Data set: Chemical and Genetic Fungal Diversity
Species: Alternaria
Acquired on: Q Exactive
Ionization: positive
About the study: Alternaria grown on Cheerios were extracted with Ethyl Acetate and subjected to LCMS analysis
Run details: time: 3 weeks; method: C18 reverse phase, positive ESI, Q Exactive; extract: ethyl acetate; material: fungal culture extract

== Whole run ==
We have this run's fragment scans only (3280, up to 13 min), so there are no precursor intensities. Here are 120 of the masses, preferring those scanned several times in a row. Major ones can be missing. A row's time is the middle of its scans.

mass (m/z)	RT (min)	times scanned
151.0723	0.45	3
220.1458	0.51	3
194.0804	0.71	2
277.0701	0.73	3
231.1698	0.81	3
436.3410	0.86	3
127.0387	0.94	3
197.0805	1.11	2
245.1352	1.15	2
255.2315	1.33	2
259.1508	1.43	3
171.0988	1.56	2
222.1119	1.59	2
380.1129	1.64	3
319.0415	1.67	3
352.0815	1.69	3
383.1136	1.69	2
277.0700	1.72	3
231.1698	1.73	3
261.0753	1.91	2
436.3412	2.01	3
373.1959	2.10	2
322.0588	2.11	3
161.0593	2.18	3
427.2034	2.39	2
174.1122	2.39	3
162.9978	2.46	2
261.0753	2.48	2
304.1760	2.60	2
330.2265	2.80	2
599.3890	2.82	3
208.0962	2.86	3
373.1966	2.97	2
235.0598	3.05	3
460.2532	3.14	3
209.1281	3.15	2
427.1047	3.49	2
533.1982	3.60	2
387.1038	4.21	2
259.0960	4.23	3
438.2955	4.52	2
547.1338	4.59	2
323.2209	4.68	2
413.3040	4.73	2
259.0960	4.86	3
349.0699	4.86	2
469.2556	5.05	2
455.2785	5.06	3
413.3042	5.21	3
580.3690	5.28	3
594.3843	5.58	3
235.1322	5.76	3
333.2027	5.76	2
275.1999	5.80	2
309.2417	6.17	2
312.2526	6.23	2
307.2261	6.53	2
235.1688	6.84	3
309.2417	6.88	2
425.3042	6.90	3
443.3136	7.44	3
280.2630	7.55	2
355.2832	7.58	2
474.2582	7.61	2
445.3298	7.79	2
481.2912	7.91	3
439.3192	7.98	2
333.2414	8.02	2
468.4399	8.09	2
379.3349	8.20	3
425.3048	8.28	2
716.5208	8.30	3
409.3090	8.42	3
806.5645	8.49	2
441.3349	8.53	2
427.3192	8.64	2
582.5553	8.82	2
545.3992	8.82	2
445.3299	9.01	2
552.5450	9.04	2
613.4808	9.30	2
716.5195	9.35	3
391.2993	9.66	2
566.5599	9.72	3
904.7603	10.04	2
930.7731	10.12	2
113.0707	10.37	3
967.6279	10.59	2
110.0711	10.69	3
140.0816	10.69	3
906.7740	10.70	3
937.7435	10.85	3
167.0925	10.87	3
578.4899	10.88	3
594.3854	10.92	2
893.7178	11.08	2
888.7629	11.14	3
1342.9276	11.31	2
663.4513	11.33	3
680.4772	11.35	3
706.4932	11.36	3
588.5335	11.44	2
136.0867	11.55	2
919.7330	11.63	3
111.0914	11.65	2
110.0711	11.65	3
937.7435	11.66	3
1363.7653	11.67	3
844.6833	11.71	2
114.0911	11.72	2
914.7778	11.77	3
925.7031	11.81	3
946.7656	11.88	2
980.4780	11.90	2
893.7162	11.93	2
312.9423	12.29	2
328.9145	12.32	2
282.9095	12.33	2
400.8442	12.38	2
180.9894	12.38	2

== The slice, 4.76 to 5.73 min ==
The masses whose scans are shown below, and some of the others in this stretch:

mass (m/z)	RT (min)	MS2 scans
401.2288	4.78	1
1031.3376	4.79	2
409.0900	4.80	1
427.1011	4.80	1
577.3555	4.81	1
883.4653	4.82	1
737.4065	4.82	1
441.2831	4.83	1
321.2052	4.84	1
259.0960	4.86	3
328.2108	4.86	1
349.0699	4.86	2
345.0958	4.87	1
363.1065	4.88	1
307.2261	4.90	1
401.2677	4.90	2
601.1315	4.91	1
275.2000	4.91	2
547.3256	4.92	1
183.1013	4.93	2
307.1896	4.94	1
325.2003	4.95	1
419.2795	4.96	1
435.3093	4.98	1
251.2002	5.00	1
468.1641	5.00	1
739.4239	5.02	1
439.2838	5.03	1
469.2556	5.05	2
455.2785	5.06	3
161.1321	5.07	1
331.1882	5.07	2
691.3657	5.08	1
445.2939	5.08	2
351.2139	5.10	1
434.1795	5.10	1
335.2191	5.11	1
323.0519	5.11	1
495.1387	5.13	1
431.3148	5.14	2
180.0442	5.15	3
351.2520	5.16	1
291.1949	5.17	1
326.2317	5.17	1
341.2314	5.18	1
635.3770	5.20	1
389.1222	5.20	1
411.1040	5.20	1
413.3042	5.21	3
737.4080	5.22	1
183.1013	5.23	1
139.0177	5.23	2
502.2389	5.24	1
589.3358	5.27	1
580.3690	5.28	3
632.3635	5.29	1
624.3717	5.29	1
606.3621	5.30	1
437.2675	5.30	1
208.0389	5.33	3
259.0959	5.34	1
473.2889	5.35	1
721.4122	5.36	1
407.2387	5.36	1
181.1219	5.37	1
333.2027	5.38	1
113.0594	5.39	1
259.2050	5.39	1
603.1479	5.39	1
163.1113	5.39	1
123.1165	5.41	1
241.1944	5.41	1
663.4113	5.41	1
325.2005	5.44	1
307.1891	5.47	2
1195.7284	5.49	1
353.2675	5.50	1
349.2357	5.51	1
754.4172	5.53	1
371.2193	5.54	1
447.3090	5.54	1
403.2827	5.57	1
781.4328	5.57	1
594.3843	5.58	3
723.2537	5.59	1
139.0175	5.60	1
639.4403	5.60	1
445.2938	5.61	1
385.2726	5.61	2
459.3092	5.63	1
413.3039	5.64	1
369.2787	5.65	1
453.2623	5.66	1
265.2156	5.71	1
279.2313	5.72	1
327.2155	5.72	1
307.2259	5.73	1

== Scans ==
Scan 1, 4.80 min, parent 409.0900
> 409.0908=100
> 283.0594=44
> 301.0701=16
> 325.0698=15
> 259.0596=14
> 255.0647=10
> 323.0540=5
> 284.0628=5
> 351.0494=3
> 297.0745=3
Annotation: Best ion formula, uncertain: C22H17O8+. Another ion of the same compound would help confirm this.
Peaks:
255.0647 = C15H11O4+
259.0596 = C14H11O5+
283.0594 = C16H11O5+
297.0745 = C17H13O5+
301.0701 = C16H13O6+
323.0540 = C18H11O6+ (C4H6O2 lost)
325.0698 = C18H13O6+ (C4H4O2 lost)
351.0494 = C19H11O7+ (C3H6O lost)
409.0908 = C22H17O8+ (precursor)

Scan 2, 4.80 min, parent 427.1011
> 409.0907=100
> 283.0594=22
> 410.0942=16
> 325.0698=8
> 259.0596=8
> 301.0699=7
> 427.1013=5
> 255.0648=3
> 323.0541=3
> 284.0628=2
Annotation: Composition C22H19O9+; not identified further.
Peaks:
259.0596 = C14H11O5+
283.0594 = C16H11O5+
301.0699 = C16H13O6+
325.0698 = C18H13O6+
409.0907 = C22H17O8+ (H2O lost)
427.1013 = C22H19O9+ (precursor)

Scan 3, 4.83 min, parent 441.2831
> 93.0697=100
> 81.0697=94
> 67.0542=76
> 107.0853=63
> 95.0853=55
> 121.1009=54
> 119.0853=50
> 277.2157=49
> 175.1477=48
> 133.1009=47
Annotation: Ion C24H41O7+, likely [M+H]+ of C24H40O7; structure open.
Peaks:
67.0542 = C5H7+
81.0697 = C6H9+
93.0697 = C7H9+
95.0853 = C7H11+
107.0853 = C8H11+
119.0853 = C9H11+
133.1009 = C10H13+
175.1477 = C13H19+
277.2157 = C18H29O2+

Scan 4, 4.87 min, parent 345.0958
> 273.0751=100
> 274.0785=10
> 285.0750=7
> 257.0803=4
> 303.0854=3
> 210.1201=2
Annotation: Ion C18H17O7+, likely [M+H]+ of C18H16O7; structure open.
Peaks:
273.0751 = C15H13O5+ (C3H4O2 lost)
285.0750 = C16H13O5+ (C2H4O2 lost)

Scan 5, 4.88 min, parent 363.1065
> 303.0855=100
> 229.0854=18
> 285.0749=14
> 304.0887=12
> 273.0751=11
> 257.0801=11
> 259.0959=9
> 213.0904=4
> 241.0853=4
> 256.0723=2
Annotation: Ion C18H19O8+, likely [M+H]+ of C18H18O8; structure open.
Peaks:
213.0904 = C14H13O2+
229.0854 = C14H13O3+
257.0801 = C15H13O4+
259.0959 = C15H15O4+
273.0751 = C15H13O5+ (C3H6O3 lost)
285.0749 = C16H13O5+ (C2H6O3 lost)
303.0855 = C16H15O6+ (C2H4O2 lost)
Ranked candidates for C18H18O8 [M+H]+:
0.09 COc1cc(O)c(Oc2cc(C)cc(O)c2C(=O)O)c(COC(C)=O)c1 (in silico)
0.05 COc1cc(O)c(Oc2cc(C)cc(OC(C)=O)c2C(=O)O)c(CO)c1 (in silico)
0.86 not listed

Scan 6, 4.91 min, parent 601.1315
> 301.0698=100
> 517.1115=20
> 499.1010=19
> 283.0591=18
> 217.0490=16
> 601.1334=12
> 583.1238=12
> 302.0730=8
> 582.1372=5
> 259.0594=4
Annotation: Composition C32H25O12+; not identified further.
Peaks:
217.0490 = C12H9O4+
259.0594 = C14H11O5+
283.0591 = C16H11O5+
301.0698 = C16H13O6+
499.1010 = C28H19O9+
517.1115 = C28H21O10+ (C4H4O2 lost)
583.1238 = C32H23O11+ (H2O lost)
601.1334 = C32H25O12+ (precursor)

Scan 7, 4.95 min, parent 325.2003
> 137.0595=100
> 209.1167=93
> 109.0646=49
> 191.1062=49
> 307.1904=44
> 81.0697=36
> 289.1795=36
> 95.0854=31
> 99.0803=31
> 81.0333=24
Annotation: Composition C18H29O5+; not identified further.
Peaks:
81.0333 = C5H5O+
81.0697 = C6H9+
95.0854 = C7H11+
99.0803 = C6H11O+
109.0646 = C7H9O+
137.0595 = C8H9O2+
191.1062 = C12H15O2+
209.1167 = C12H17O3+
289.1795 = C18H25O3+ (2 H2O lost)
307.1904 = C18H27O4+ (H2O lost)

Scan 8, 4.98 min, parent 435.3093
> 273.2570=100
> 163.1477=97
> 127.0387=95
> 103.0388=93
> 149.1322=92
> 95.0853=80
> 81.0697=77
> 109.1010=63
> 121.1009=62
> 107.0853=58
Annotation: Composition C26H43O5+; not identified further. Class: Prenol lipids.
Peaks:
81.0697 = C6H9+
95.0853 = C7H11+
103.0388 = C4H7O3+
107.0853 = C8H11+
109.1010 = C8H13+
127.0387 = C6H7O3+
149.1322 = C11H17+
163.1477 = C12H19+
273.2570 = C20H33+

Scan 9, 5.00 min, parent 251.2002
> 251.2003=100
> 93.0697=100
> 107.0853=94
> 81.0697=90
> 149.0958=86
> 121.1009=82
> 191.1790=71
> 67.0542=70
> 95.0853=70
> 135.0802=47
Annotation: Composition C16H27O2+; not identified further. Class: Fatty Acyls.
Peaks:
67.0542 = C5H7+
81.0697 = C6H9+
93.0697 = C7H9+
95.0853 = C7H11+
107.0853 = C8H11+
135.0802 = C9H11O+
149.0958 = C10H13O+
191.1790 = C14H23+ (C2H4O2 lost)
251.2003 = C16H27O2+ (precursor)

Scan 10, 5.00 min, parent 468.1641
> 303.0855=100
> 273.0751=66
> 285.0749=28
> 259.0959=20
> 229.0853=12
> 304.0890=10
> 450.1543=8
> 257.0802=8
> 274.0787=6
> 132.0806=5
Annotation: Composition C25H26NO8+; not identified further.
Peaks:
132.0806 = C9H10N+
229.0853 = C14H13O3+
257.0802 = C15H13O4+
259.0959 = C15H15O4+
273.0751 = C15H13O5+
285.0749 = C16H13O5+
303.0855 = C16H15O6+
450.1543 = C25H24NO7+ (H2O lost)

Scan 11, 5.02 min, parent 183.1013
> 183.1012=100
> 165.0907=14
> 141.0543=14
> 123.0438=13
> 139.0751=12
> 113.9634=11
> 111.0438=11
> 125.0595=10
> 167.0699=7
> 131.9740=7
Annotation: Ion C10H15O3+, likely [M+H]+ of C10H14O3; structure open.
Peaks:
111.0438 = C6H7O2+ (C4H8O lost)
123.0438 = C7H7O2+ (C3H8O lost)
125.0595 = C7H9O2+ (C3H6O lost)
139.0751 = C8H11O2+ (C2H4O lost)
141.0543 = C7H9O3+ (C3H6 lost)
165.0907 = C10H13O2+ (H2O lost)
167.0699 = C9H11O3+ (CH4 lost)
183.1012 = C10H15O3+ (precursor)

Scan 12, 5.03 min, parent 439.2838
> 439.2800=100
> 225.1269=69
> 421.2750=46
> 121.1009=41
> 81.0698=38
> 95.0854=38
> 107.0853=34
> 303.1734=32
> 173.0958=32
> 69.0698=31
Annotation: By mass alone: 107.0853 C8H11+, 95.0854 C7H11+, 81.0698 C6H9+, 69.0698 C5H9+.

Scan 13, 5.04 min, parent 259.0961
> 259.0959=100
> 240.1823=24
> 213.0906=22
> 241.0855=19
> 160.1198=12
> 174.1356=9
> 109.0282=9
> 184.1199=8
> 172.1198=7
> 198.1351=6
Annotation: Composition C15H15O4+; not identified further.
Peaks:
109.0282 = C6H5O2+
213.0906 = C14H13O2+ (CH2O2 lost)
241.0855 = C15H13O3+ (H2O lost)
259.0959 = C15H15O4+ (precursor)
Ranked candidates:
0.26 Lactucin, C=C1C(=O)OC2C3C(CO)=CC(=O)C3=C(C)CC(O)C12 as [M+H-H2O]+
0.04 CCC1OC(=O)c2c1ccc1c2OC(=C(C)C)C1=O as [M+H]+
0.04 Thespesone, CC1=C(O)c2c(c(C)cc3c2C(C)CO3)C(=O)C1=O as [M+H]+
0.66 not listed

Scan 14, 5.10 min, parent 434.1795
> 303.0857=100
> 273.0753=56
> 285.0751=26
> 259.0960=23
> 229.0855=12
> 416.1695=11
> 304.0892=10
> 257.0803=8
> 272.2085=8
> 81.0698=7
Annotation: Ion C22H28NO8+, likely [M+H]+ of C22H27NO8; structure open.
Peaks:
81.0698 = C6H9+
229.0855 = C14H13O3+
257.0803 = C15H13O4+
259.0960 = C15H15O4+
273.0753 = C15H13O5+
285.0751 = C16H13O5+
303.0857 = C16H15O6+
416.1695 = C22H26NO7+ (H2O lost)

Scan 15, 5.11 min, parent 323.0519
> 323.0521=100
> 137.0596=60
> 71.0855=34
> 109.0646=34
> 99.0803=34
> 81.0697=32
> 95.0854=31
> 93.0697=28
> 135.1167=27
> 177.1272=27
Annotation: Best ion formula, uncertain: C16H12NaO6+. Another ion of the same compound would help confirm this.

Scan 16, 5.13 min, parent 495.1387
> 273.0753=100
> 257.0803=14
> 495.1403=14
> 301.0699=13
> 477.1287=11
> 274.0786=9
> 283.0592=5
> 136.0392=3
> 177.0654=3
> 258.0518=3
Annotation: The ion is best explained as C25H23N2O9+.
Peaks:
257.0803 = C15H13O4+
273.0753 = C15H13O5+
283.0592 = C16H11O5+
301.0699 = C16H13O6+
477.1287 = C25H21N2O8+ (H2O lost)
495.1403 = C25H23N2O9+ (precursor)

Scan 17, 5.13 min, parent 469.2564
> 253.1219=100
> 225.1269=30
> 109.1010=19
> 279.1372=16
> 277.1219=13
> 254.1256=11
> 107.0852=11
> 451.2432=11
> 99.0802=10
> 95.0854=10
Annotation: Best ion formula, uncertain: C28H37O6+.
Peaks:
95.0854 = C7H11+
99.0802 = C6H11O+
107.0852 = C8H11+
109.1010 = C8H13+
225.1269 = C16H17O+
253.1219 = C17H17O2+
277.1219 = C19H17O2+
279.1372 = C19H19O2+

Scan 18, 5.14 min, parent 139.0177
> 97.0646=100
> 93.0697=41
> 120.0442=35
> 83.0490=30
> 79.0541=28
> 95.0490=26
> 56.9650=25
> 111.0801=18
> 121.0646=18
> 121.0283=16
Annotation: Reads as calcium adduct ion (CaC4H7N2O+). A better scan would help confirm this.

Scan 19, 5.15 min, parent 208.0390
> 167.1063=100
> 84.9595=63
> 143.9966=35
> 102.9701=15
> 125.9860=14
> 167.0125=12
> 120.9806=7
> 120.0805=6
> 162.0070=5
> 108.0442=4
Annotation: Reads as calcium adduct ion (CaC7H10N3O2+).

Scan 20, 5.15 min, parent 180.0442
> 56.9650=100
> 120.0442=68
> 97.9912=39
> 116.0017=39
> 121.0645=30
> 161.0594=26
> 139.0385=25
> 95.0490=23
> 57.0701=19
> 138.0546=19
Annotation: By mass alone: 57.0701 C4H9+.

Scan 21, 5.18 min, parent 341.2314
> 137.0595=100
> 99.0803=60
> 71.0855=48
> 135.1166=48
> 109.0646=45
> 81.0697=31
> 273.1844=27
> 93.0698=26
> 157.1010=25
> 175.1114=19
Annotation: Composition C19H33O5+; not identified further.
Peaks:
71.0855 = C5H11+
81.0697 = C6H9+
93.0698 = C7H9+
99.0803 = C6H11O+
109.0646 = C7H9O+
135.1166 = C10H15+
137.0595 = C8H9O2+
157.1010 = C12H13+
175.1114 = C12H15O+
273.1844 = C18H25O2+

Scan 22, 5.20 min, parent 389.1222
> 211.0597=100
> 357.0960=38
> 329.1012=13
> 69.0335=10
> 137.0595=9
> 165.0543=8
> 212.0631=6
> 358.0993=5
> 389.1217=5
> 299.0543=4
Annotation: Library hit: 3-O-methylfunicone; C20H20O8; [M+H]+; c1(OC)c(C=CC)occ(C(=O)c2c(OC)cc(OC)cc2C(=O)OC)c1=O. Class: Organic oxygen compounds > Organooxygen compounds.
Peaks:
69.0335 = C4H5O+
137.0595 = C8H9O2+
165.0543 = C9H9O3+
211.0597 = C10H11O5+
299.0543 = C16H11O6+ (C4H10O2 lost)
329.1012 = C18H17O6+ (C2H4O2 lost)
357.0960 = C19H17O7+ (CH4O lost)
389.1217 = C20H21O8+ (precursor)

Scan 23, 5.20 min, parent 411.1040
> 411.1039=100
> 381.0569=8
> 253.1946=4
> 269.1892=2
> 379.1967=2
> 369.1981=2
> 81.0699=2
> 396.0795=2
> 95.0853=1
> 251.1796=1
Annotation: Comes out with scan 22, and together they fit one molecule, C20H20O8, as [M+H]+ there and [M+Na]+ here. So this ion is probably C20H20NaO8+.
Peaks:
81.0699 = C6H9+
95.0853 = C7H11+
381.0569 = C18H14NaO8+ (C2H6 lost)
396.0795 = C19H17NaO8+•
411.1039 = C20H20NaO8+ (precursor)

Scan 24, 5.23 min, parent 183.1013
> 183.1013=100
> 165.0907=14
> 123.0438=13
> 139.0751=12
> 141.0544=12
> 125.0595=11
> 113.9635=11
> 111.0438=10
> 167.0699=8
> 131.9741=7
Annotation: Ion C10H15O3+, likely [M+H]+ of C10H14O3; structure open.
Peaks:
111.0438 = C6H7O2+ (C4H8O lost)
123.0438 = C7H7O2+ (C3H8O lost)
125.0595 = C7H9O2+ (C3H6O lost)
139.0751 = C8H11O2+ (C2H4O lost)
141.0544 = C7H9O3+ (C3H6 lost)
165.0907 = C10H13O2+ (H2O lost)
167.0699 = C9H11O3+ (CH4 lost)
183.1013 = C10H15O3+ (precursor)

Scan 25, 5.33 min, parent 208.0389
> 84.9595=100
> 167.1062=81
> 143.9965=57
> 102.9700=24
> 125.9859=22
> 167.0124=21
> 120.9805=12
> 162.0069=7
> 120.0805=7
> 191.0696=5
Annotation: Reads as calcium adduct ion (CaC7H10N3O2+).

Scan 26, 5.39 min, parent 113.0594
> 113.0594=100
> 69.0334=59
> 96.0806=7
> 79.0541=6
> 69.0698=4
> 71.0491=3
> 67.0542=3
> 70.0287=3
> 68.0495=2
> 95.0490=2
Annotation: Tentatively (Hydroxyethyl)methacrylate, C=C(C)C(=O)OCCO (C6H10O3, [M+H-H2O]+).
Peaks:
67.0542 = C5H7+ (CH2O2 lost)
69.0334 = C4H5O+ (C2H4O lost)
69.0698 = C5H9+ (CO2 lost)
71.0491 = C4H7O+ (C2H2O lost)
113.0594 = C6H9O2+ (precursor)
Ranked candidates for C6H10O3 [M+H-H2O]+:
0.67 (Hydroxyethyl)methacrylate, C=C(C)C(=O)OCCO
0.33 not listed

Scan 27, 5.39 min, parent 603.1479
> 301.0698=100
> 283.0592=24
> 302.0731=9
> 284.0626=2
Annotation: Composition C32H27O12+; not identified further.
Peaks:
283.0592 = C16H11O5+
301.0698 = C16H13O6+

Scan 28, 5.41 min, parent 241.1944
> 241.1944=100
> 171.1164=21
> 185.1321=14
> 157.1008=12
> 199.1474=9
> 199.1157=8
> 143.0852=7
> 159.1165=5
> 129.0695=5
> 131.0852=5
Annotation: Composition C18H25+; not identified further.
Peaks:
129.0695 = C10H9+
131.0852 = C10H11+
143.0852 = C11H11+ (C7H14 lost)
157.1008 = C12H13+ (C6H12 lost)
159.1165 = C12H15+ (C6H10 lost)
171.1164 = C13H15+ (C5H10 lost)
185.1321 = C14H17+ (C4H8 lost)
199.1474 = C15H19+ (C3H6 lost)
241.1944 = C18H25+ (precursor)

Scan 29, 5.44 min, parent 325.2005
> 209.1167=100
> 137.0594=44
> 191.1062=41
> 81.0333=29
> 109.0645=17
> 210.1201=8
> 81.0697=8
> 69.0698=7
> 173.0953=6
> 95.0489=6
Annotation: Composition C18H29O5+; not identified further.
Peaks:
69.0698 = C5H9+
81.0333 = C5H5O+
81.0697 = C6H9+
95.0489 = C6H7O+
109.0645 = C7H9O+
137.0594 = C8H9O2+
173.0953 = C12H13O+
191.1062 = C12H15O2+
209.1167 = C12H17O3+

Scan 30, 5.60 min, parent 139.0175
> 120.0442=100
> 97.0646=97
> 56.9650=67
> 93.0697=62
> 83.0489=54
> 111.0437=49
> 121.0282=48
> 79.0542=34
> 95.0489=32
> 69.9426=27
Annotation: Reads as calcium adduct ion (CaC4H7N2O+). A better scan would help confirm this.

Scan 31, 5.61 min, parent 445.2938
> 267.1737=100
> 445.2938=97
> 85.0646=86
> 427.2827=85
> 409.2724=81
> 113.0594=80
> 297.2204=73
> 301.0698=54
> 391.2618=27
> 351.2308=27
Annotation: Composition C27H41O5+; not identified further.
Peaks:
85.0646 = C5H9O+
113.0594 = C6H9O2+
267.1737 = C19H23O+
297.2204 = C21H29O+
351.2308 = C24H31O2+
391.2618 = C27H35O2+ (3 H2O lost)
409.2724 = C27H37O3+ (2 H2O lost)
427.2827 = C27H39O4+ (H2O lost)
445.2938 = C27H41O5+ (precursor)

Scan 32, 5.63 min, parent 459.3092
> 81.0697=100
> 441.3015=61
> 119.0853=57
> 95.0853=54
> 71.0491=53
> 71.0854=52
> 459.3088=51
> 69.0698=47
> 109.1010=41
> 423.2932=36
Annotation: Composition C28H43O5+; not identified further.
Peaks:
69.0698 = C5H9+
71.0491 = C4H7O+
71.0854 = C5H11+
81.0697 = C6H9+
95.0853 = C7H11+
109.1010 = C8H13+
119.0853 = C9H11+
459.3088 = C28H43O5+ (precursor)

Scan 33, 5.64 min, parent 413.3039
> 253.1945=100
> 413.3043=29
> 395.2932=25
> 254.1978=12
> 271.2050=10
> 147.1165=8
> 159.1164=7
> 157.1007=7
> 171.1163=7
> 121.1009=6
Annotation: Composition C27H41O3+; not identified further. Class: Steroids and steroid derivatives.
Peaks:
147.1165 = C11H15+
157.1007 = C12H13+
159.1164 = C12H15+
171.1163 = C13H15+
253.1945 = C19H25+
271.2050 = C19H27O+
395.2932 = C27H39O2+ (H2O lost)
413.3043 = C27H41O3+ (precursor)

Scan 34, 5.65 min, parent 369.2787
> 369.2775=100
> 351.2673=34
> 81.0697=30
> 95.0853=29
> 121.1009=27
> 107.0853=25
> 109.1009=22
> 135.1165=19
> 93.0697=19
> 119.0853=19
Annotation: Composition C25H37O2+; not identified further.
Peaks:
81.0697 = C6H9+
93.0697 = C7H9+
95.0853 = C7H11+
107.0853 = C8H11+
109.1009 = C8H13+
119.0853 = C9H11+
135.1165 = C10H15+
351.2673 = C25H35O+ (H2O lost)
369.2775 = C25H37O2+ (precursor)

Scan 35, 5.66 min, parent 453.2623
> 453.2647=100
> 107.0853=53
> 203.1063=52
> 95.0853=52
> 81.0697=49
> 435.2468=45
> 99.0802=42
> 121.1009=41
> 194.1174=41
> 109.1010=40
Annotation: Composition C28H37O5+; not identified further.
Peaks:
81.0697 = C6H9+
95.0853 = C7H11+
99.0802 = C6H11O+
107.0853 = C8H11+
109.1010 = C8H13+
203.1063 = C13H15O2+
453.2647 = C28H37O5+ (precursor)

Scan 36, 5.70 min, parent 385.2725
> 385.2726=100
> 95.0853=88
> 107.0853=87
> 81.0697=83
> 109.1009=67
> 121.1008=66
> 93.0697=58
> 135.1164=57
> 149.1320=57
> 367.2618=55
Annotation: C25H38O4, seen as [M+H-H2O]+. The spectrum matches terpestacin, CC1=CCC2(C)C(=O)C(O)=C(C(C)CO)C2CC=C(C)C(O)CCC(C)=CCC1 (MSI level 2). Class: Organic oxygen compounds > Organooxygen compounds.
Peaks:
81.0697 = C6H9+
93.0697 = C7H9+
95.0853 = C7H11+
107.0853 = C8H11+
109.1009 = C8H13+
135.1164 = C10H15+
149.1320 = C11H17+
367.2618 = C25H35O2+ (H2O lost)
385.2726 = C25H37O3+ (precursor)

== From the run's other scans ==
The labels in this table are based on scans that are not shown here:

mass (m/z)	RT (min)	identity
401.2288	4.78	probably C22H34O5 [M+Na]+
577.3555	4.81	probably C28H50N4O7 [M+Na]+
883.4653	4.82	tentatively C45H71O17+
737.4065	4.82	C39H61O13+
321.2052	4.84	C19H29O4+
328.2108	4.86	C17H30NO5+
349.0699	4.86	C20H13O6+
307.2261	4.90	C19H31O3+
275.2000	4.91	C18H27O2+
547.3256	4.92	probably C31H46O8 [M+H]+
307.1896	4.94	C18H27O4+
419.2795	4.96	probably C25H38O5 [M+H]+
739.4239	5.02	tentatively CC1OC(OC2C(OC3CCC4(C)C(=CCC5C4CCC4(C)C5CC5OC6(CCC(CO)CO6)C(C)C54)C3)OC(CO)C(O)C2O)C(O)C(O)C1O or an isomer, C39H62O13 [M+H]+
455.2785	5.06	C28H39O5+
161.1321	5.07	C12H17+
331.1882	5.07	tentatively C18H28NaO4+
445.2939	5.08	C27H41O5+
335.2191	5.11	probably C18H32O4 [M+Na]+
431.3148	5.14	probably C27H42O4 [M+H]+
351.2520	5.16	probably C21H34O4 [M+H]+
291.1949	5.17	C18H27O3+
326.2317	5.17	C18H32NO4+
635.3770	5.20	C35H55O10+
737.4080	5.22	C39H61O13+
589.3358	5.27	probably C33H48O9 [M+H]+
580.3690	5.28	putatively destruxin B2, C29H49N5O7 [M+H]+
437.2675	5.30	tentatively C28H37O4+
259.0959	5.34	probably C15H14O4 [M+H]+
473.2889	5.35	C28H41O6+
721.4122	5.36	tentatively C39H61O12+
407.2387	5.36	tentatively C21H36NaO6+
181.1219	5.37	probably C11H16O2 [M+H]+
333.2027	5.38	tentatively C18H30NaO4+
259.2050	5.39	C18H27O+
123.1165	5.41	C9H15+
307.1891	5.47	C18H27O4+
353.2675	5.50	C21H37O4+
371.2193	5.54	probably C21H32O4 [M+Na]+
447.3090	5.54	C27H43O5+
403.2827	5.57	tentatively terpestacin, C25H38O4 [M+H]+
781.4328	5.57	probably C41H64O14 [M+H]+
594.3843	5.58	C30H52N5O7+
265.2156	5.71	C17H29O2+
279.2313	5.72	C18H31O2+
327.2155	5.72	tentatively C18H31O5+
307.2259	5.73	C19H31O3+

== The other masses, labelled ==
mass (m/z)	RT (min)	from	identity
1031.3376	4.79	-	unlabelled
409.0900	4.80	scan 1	tentatively C22H17O8+
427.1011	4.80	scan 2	C22H19O9+
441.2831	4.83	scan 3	probably C24H40O7 [M+H]+
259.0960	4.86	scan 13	C15H15O4+
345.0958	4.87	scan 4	probably C18H16O7 [M+H]+
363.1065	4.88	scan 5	probably C18H18O8 [M+H]+
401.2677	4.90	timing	probably [M+H-H2O]+ of the molecule that gives 419.2795 (C25H38O5)
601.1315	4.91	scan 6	C32H25O12+
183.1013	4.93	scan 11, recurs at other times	probably C10H14O3 [M+H]+ (perhaps background, or a peak's tail)
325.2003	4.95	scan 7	C18H29O5+
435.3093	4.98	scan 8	C26H43O5+
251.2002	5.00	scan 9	C16H27O2+
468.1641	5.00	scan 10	C25H26NO8+
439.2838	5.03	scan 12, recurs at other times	unlabelled (perhaps background, or a peak's tail)
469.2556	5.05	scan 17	tentatively C28H37O6+
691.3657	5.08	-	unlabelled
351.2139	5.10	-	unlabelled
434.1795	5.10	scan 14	probably C22H27NO8 [M+H]+
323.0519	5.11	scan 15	tentatively C16H12NaO6+
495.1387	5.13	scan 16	C25H23N2O9+
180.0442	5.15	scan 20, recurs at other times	unlabelled (perhaps background, or a peak's tail)
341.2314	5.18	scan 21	C19H33O5+
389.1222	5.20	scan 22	putatively 3-O-methylfunicone, C20H20O8 [M+H]+
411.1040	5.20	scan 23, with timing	probably [M+Na]+ of the molecule that gives 389.1222 (putatively 3-O-methylfunicone)
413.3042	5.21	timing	probably [M+H-H2O]+ of the molecule that gives 431.3148 (C27H42O4)
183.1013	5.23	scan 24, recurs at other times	probably C10H14O3 [M+H]+ (perhaps background, or a peak's tail)
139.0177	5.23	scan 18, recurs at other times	probably a calcium adduct ion (perhaps background, or a peak's tail)
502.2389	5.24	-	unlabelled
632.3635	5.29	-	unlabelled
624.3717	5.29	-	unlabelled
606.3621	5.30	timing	probably [M+NH4]+ of the molecule that gives 589.3358 (C33H48O9)
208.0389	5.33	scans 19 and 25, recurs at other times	probably a calcium adduct ion (perhaps background, or a peak's tail)
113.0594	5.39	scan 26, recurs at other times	tentatively (Hydroxyethyl)methacrylate, C6H10O3 [M+H-H2O]+, usually a lab contaminant (perhaps background, or a peak's tail)
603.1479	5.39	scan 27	C32H27O12+
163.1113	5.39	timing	probably [M+H-H2O]+ of the molecule that gives 181.1219 (C11H16O2)
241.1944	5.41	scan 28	C18H25+
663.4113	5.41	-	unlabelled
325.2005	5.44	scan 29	C18H29O5+
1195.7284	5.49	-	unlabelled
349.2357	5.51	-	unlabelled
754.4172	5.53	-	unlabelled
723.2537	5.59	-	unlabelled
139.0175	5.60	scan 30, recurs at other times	probably a calcium adduct ion (perhaps background, or a peak's tail)
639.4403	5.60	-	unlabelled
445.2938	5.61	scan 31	C27H41O5+
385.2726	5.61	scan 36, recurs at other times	putatively terpestacin, C25H38O4 [M+H-H2O]+ (perhaps background, or a peak's tail)
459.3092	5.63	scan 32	C28H43O5+
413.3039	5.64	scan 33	C27H41O3+
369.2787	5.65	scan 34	C25H37O2+
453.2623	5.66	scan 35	C28H37O5+

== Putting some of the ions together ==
- At 4.96 min, 2 masses probably come from one molecule, C25H38O5: 419.2795 [M+H]+ and 401.2677 [M+H-H2O]+.
- At 5.14 min, 2 masses probably come from one molecule, C27H42O4: 431.3148 [M+H]+ and 413.3042 [M+H-H2O]+.
- At 5.20 min, 2 masses probably come from one molecule, putatively 3-O-methylfunicone (C20H20O8): 389.1222 [M+H]+ and 411.1040 [M+Na]+.
- At 5.27 min, 2 masses probably come from one molecule, C33H48O9: 589.3358 [M+H]+ and 606.3621 [M+NH4]+.
- At 5.37 min, 2 masses probably come from one molecule, C11H16O2: 181.1219 [M+H]+ and 163.1113 [M+H-H2O]+.